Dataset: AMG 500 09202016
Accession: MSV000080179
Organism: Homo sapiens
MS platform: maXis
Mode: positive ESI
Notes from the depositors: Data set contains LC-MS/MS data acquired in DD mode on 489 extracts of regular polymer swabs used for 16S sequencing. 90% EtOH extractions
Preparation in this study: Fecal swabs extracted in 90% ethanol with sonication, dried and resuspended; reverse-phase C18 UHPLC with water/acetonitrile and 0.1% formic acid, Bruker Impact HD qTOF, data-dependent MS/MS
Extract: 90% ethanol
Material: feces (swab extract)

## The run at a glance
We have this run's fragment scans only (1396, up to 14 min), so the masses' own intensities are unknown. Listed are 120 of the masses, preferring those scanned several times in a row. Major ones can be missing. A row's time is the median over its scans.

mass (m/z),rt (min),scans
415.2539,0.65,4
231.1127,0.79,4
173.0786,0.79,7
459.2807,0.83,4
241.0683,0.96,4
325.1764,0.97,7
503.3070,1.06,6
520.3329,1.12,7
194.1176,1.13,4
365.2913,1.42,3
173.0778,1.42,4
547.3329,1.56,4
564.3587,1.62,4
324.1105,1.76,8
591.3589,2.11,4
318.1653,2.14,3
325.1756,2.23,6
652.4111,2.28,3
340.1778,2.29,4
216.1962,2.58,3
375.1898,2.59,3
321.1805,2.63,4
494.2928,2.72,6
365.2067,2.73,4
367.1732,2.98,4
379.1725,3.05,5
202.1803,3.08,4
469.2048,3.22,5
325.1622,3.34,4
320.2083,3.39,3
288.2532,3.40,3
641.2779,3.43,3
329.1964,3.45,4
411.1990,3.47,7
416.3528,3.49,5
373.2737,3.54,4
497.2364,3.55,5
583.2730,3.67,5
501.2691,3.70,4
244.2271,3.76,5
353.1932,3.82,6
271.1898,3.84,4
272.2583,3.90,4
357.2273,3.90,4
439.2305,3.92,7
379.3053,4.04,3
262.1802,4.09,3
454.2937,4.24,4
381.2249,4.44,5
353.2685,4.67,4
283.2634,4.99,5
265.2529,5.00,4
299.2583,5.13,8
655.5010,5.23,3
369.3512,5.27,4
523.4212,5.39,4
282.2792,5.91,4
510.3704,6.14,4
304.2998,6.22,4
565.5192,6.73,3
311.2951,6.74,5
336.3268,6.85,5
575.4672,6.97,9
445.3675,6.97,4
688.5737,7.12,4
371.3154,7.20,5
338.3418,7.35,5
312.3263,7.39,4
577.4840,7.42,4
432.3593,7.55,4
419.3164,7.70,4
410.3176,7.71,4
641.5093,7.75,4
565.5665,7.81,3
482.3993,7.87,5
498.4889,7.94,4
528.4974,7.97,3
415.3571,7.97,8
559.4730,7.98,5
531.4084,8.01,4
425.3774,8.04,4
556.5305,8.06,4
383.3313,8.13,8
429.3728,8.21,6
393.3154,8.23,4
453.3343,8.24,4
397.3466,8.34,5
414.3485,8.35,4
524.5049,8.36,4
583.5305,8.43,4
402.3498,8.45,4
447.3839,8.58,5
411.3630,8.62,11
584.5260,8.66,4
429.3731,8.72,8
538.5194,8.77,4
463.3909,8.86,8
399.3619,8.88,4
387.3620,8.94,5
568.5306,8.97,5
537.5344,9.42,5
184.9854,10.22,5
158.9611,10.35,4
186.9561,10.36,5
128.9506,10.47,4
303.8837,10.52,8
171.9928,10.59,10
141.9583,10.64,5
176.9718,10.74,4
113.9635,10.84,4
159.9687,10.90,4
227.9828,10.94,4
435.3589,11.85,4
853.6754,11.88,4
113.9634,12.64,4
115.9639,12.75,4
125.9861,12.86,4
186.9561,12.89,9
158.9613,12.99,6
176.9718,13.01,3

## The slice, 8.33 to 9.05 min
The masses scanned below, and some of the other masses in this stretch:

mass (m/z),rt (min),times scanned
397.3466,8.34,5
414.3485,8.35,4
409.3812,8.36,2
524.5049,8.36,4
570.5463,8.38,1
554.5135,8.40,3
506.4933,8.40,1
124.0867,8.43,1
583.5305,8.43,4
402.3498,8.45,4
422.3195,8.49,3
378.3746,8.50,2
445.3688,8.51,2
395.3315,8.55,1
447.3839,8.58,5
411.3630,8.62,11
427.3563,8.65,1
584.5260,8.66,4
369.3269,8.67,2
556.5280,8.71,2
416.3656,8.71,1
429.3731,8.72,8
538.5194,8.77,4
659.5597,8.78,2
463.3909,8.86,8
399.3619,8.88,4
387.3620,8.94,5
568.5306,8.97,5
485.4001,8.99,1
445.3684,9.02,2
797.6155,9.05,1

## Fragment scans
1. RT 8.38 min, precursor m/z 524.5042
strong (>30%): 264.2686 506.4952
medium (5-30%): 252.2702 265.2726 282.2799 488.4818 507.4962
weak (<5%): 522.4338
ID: Assigned ions: 506.4952 C33H64NO2+, 264.2686 C18H34N+. Fragments are those of a ceramide. Mass fits Cer 18:1;O2/15:0, C33H65NO3, as [M+H]+.

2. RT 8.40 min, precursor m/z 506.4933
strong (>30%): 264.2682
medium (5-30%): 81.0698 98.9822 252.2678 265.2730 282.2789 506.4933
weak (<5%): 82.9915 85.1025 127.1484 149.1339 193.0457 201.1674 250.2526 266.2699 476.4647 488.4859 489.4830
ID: Comes out with scan 1, and together they fit one molecule, C33H65NO3, as [M+H]+ there and [M+H-H2O]+ here. So this ion is probably C33H64NO2+.

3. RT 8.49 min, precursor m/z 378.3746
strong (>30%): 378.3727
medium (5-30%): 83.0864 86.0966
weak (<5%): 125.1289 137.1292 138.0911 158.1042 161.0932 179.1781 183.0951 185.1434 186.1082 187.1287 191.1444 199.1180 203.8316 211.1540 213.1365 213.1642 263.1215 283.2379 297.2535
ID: Small ions: 86.0966 C5H12N+, 83.0864 C6H11+. No formula scored well. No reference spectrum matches.

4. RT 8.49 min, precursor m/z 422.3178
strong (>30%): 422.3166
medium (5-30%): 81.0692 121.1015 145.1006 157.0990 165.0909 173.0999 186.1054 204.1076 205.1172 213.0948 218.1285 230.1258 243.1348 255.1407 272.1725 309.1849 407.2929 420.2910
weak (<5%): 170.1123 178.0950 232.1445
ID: Small ions: 145.1006 C11H13+, 121.1015 C9H13+, 81.0692 C6H9+. No formula scored well. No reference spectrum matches.

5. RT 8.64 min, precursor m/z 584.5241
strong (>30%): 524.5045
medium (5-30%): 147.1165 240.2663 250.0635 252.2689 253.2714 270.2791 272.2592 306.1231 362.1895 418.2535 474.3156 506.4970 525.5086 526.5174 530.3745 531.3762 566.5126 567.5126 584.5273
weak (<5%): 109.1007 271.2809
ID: Assigned ions: 566.5126 C35H68NO4+, 524.5045 C33H66NO3+, 270.2791 C17H36NO+, 252.2689 C17H34N+. Likely formula C35H69NO5 ([M+H]+, ion C35H70NO5+). (p = 0.95)

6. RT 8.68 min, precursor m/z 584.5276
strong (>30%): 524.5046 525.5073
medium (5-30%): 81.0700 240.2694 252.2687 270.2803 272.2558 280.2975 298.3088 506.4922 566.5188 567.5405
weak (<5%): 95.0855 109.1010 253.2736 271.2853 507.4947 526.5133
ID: Assigned product ions: 524.5046 C33H66NO3+, 506.4922 C33H64NO2+, 270.2803 C17H36NO+, 252.2687 C17H34N+. Likely formula C35H69NO5 ([M+H]+, ion C35H70NO5+). (p = 0.97)

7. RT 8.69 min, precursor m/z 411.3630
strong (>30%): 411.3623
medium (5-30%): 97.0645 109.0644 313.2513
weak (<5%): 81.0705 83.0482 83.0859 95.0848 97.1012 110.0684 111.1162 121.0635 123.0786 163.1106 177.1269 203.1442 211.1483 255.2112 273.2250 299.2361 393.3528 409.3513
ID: Fragments: 313.2513 C22H33O+, 299.2361 C21H31O+, 109.0644 C7H9O+, 97.0645 C6H9O+, 95.0848 C7H11+, 83.0859 C6H11+. Likely formula C29H46O ([M+H]+, ion C29H47O+). (p = 0.96). Likely class: Steroids and steroid derivatives.
Ranked candidates for C29H46O [M+H]+:
Stigmasta-4,22-dien-3-one, CCC(C=CC(C)C1CCC2C3CCC4=CC(=O)CCC4(C)C3CCC12C)C(C)C (0.21)
C=C(CCC(C)C1CCC2C3CCC4=CC(=O)CCC4(C)C3CCC12C)C(C)CC (0.03)
other (0.76)

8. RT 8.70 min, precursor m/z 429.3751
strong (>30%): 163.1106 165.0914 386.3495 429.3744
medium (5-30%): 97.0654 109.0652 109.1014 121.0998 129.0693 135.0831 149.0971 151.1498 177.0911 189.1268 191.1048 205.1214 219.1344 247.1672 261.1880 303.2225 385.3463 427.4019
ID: Ion formula C29H49O2+; adduct and structure open. A better scan would help confirm this. (p = 0.94)

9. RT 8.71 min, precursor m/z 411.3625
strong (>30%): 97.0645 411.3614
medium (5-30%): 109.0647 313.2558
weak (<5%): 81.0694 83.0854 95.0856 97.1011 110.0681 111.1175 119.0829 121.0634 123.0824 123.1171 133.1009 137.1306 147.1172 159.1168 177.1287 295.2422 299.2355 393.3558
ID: Assigned ions: 159.1168 C12H15+, 109.0647 C7H9O+, 97.0645 C6H9O+. Likely formula C29H46O ([M+H]+, ion C29H47O+). (p = 0.97). Likely class: Steroids and steroid derivatives.
Ranked candidates for C29H46O [M+H]+:
Stigmasta-4,22-dien-3-one, CCC(C=CC(C)C1CCC2C3CCC4=CC(=O)CCC4(C)C3CCC12C)C(C)C (0.21)
C=C(CCC(C)C1CCC2C3CCC4=CC(=O)CCC4(C)C3CCC12C)C(C)CC (0.03)
other (0.76)

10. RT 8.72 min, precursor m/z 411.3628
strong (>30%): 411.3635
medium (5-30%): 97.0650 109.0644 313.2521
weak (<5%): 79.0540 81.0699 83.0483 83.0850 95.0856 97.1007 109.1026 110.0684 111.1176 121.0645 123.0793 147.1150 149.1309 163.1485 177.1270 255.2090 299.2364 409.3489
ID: Peaks explained: 313.2521 C22H33O+, 299.2364 C21H31O+, 123.0793 C8H11O+, 109.0644 C7H9O+, 97.0650 C6H9O+, 81.0699 C6H9+. Likely formula C29H46O ([M+H]+, ion C29H47O+). (p = 0.97). Likely class: Steroids and steroid derivatives.
Ranked candidates for C29H46O [M+H]+:
Stigmasta-4,22-dien-3-one, CCC(C=CC(C)C1CCC2C3CCC4=CC(=O)CCC4(C)C3CCC12C)C(C)C (0.21)
C=C(CCC(C)C1CCC2C3CCC4=CC(=O)CCC4(C)C3CCC12C)C(C)CC (0.03)
other (0.76)

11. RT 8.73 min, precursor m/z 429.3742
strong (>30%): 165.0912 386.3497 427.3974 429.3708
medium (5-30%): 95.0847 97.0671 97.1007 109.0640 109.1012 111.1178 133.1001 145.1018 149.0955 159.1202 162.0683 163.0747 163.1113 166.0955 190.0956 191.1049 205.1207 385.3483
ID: Ion formula C29H49O2+; adduct and structure open. A better scan would help confirm this. (p = 0.95)

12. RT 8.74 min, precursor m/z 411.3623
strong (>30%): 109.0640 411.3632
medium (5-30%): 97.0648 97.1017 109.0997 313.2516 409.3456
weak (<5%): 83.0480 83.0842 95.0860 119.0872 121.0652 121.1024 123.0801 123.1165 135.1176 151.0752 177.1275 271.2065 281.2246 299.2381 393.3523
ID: Assigned ions: 313.2516 C22H33O+, 109.0640 C7H9O+, 97.1017 C7H13+, 97.0648 C6H9O+. Likely formula C29H46O ([M+H]+, ion C29H47O+). (p = 0.94). Likely class: Steroids and steroid derivatives.
Ranked candidates for C29H46O [M+H]+:
Stigmasta-4,22-dien-3-one, CCC(C=CC(C)C1CCC2C3CCC4=CC(=O)CCC4(C)C3CCC12C)C(C)C (0.21)
C=C(CCC(C)C1CCC2C3CCC4=CC(=O)CCC4(C)C3CCC12C)C(C)CC (0.03)
other (0.76)

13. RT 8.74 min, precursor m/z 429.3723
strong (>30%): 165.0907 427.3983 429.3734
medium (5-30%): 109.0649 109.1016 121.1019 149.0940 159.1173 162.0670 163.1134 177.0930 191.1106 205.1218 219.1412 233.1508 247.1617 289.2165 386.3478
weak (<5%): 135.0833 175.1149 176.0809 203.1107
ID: Ion formula C29H49O2+; adduct and structure open. A better scan would help confirm this.

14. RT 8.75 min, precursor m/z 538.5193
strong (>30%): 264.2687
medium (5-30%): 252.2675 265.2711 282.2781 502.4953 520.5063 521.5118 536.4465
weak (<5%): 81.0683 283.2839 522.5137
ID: Fragment formulas: 520.5063 C34H66NO2+, 502.4953 C34H64NO+, 282.2781 C18H36NO+, 264.2687 C18H34N+, 252.2675 C17H34N+. ceramide; Cer 18:1;O2/16:0; C34H67NO3; [M+H]+.

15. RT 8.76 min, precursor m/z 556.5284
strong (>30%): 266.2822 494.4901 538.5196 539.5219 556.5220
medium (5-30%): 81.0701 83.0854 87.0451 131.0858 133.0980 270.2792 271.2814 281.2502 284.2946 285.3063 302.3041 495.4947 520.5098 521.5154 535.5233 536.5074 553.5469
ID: Neutral losses: H2O to 538.5196. Assigned product ions: 538.5196 C34H68NO3+, 494.4901 C32H64NO2+, 266.2822 C18H36N+. A weak lead: Cer 34:0;O3, C34H69NO4, [M+H]+. (p = 0.50)

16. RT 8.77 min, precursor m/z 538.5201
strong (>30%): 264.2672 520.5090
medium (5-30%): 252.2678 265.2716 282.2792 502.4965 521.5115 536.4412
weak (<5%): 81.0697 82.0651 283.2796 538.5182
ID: Peaks explained: 520.5090 C34H66NO2+, 282.2792 C18H36NO+, 264.2672 C18H34N+, 252.2678 C17H34N+. Fragments are those of a ceramide. Mass fits Cer 18:1;O2/16:0, C34H67NO3, as [M+H]+. Double-bond positions are not determined.

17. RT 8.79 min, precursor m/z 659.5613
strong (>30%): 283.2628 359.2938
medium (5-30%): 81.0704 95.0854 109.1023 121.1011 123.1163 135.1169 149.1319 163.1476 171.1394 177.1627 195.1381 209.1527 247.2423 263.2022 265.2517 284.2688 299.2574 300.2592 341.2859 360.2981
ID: Likely formula C42H74O5 ([M+H]+, ion C42H75O5+). A better scan would help confirm this. (p = 0.82)

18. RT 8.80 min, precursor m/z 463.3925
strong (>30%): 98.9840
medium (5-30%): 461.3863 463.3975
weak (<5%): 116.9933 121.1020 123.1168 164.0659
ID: Best ion formula, uncertain: C26H56O4P+. (p = 0.51)

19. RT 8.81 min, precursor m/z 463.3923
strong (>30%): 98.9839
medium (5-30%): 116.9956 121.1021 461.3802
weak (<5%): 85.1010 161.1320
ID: Assigned product ions: 98.9839 H4O4P+, 85.1010 C6H13+. Best ion formula, uncertain: C26H56O4P+. (p = 0.51)

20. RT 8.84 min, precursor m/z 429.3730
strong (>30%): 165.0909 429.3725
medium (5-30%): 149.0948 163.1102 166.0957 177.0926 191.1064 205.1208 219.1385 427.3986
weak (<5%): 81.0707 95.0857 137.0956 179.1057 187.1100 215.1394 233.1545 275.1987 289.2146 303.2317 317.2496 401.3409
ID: Peaks explained: 205.1208 C13H17O2+, 165.0909 C10H13O2+. Ion formula C29H49O2+; adduct and structure open. (p = 0.99) Likely class: Prenol lipids.

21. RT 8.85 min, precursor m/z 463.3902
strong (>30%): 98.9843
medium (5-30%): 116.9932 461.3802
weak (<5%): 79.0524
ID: Best ion formula, uncertain: C26H56O4P+. (p = 0.51)

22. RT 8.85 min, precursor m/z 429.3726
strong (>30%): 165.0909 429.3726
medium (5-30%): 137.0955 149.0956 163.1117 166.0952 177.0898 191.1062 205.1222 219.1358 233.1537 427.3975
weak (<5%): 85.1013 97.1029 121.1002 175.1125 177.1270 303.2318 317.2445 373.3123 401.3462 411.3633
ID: Ion formula C29H49O2+; adduct and structure open. (p = 0.99) Likely class: Prenol lipids.

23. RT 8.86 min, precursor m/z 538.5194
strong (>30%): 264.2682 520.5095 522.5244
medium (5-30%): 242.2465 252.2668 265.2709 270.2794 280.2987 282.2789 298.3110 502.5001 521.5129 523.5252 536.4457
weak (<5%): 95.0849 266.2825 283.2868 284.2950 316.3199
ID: [M+H]+ of Cer 18:1;O2/16:0, C34H67NO3 (rule-based lipid annotation). Double-bond positions are not determined.

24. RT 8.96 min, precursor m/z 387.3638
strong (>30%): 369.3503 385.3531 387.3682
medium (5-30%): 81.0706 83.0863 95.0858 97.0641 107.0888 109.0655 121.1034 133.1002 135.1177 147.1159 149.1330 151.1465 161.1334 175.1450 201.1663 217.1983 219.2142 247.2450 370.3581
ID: Assigned product ions: 369.3503 C27H45+, 149.1330 C11H17+, 147.1159 C11H15+, 95.0858 C7H11+. Ion formula C27H47O+; adduct and structure open. (p = 0.98). Likely class: Steroids and steroid derivatives.
Ranked candidates for C27H46O [M+H]+:
5alpha-cholest-7-en-3beta-ol, CC(C)CCCC(C)C1CCC2C3=CCC4CC(O)CCC4(C)C3CCC21C (0.10)
zymostenol, CC(C)CCCC(C)C1CCC2C3=C(CCC21C)C1(C)CCC(O)CC1CC3 (0.05)
Doristerol, CC(C)CCCC(C)C1CCC2=C3CCC4CC(O)CCC4(C)C3CCC21C (0.05)
Cholestan-3-One, CC(C)CCCC(C)C1CCC2C3CCC4CC(=O)CCC4(C)C3CCC12C (0.04)
Allocholesterol, CC(C)CCCC(C)C1CCC2C3CCC4=CC(O)CCC4(C)C3CCC12C (0.04)
other (0.72)

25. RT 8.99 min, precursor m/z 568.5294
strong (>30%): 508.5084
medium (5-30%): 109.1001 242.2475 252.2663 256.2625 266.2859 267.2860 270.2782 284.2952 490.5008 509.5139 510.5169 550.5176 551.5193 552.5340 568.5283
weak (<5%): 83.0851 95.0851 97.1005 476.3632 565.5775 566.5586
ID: Fragment formulas: 550.5176 C35H68NO3+, 508.5084 C33H66NO2+, 284.2952 C18H38NO+, 242.2475 C15H32NO+. Likely formula C35H69NO4 ([M+H]+, ion C35H70NO4+). (p = 0.84) Likely class: Carboxylic acids and derivatives.

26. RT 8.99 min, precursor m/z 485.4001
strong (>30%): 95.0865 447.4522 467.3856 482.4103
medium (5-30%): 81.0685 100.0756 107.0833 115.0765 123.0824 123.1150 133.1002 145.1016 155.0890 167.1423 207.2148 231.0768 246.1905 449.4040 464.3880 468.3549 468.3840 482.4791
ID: Assigned ions: 467.3856 C32H51O2+, 167.1423 C11H19O+, 145.1016 C11H13+, 133.1002 C10H13+. Best ion formula, uncertain: C32H53O3+. Much of the strong signal is not assigned to this ion.

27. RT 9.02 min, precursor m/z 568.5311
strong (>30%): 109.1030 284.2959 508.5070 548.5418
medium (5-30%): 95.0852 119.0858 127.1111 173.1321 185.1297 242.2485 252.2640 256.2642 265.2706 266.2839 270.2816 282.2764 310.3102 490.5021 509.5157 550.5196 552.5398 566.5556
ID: Likely formula C35H69NO4 ([M+H]+, ion C35H70NO4+). (p = 0.91)

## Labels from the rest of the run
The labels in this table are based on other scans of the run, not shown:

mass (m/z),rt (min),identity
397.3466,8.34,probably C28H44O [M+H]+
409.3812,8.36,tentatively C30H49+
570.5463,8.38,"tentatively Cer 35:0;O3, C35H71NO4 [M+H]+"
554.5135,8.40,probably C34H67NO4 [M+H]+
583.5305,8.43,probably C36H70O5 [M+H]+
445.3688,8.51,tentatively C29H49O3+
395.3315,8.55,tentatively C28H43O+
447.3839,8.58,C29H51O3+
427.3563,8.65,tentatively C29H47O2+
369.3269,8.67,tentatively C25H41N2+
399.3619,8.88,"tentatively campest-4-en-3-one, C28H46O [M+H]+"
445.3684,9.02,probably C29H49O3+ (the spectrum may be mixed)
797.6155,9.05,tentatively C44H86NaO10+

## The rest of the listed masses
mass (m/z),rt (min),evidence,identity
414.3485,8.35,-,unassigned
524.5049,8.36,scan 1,"Cer 18:1;O2/15:0, C33H65NO3 [M+H]+"
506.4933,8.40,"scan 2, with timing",probably [M+H-H2O]+ of the molecule that gives 524.5049 (Cer 18:1;O2/15:0)
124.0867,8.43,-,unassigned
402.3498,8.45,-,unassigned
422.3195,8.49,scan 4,unassigned
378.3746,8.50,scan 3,unassigned
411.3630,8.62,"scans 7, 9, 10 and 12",probably C29H46O [M+H]+
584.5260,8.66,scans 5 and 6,probably C35H69NO5 [M+H]+
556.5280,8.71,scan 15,"tentatively Cer 34:0;O3, C34H69NO4 [M+H]+"
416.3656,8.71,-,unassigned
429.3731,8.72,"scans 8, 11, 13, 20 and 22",probably C29H49O2+
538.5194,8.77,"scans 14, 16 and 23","Cer 18:1;O2/16:0, C34H67NO3 [M+H]+"
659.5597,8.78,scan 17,probably C42H74O5 [M+H]+
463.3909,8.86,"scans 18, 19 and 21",tentatively C26H56O4P+
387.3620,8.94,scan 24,C27H47O+
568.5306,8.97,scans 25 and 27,probably C35H69NO4 [M+H]+
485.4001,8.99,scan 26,tentatively C32H53O3+ (the spectrum may be mixed)

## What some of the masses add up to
- At 8.36 min, 2 masses probably come from one molecule, Cer 18:1;O2/15:0 (C33H65NO3): 524.5049 [M+H]+ and 506.4933 [M+H-H2O]+.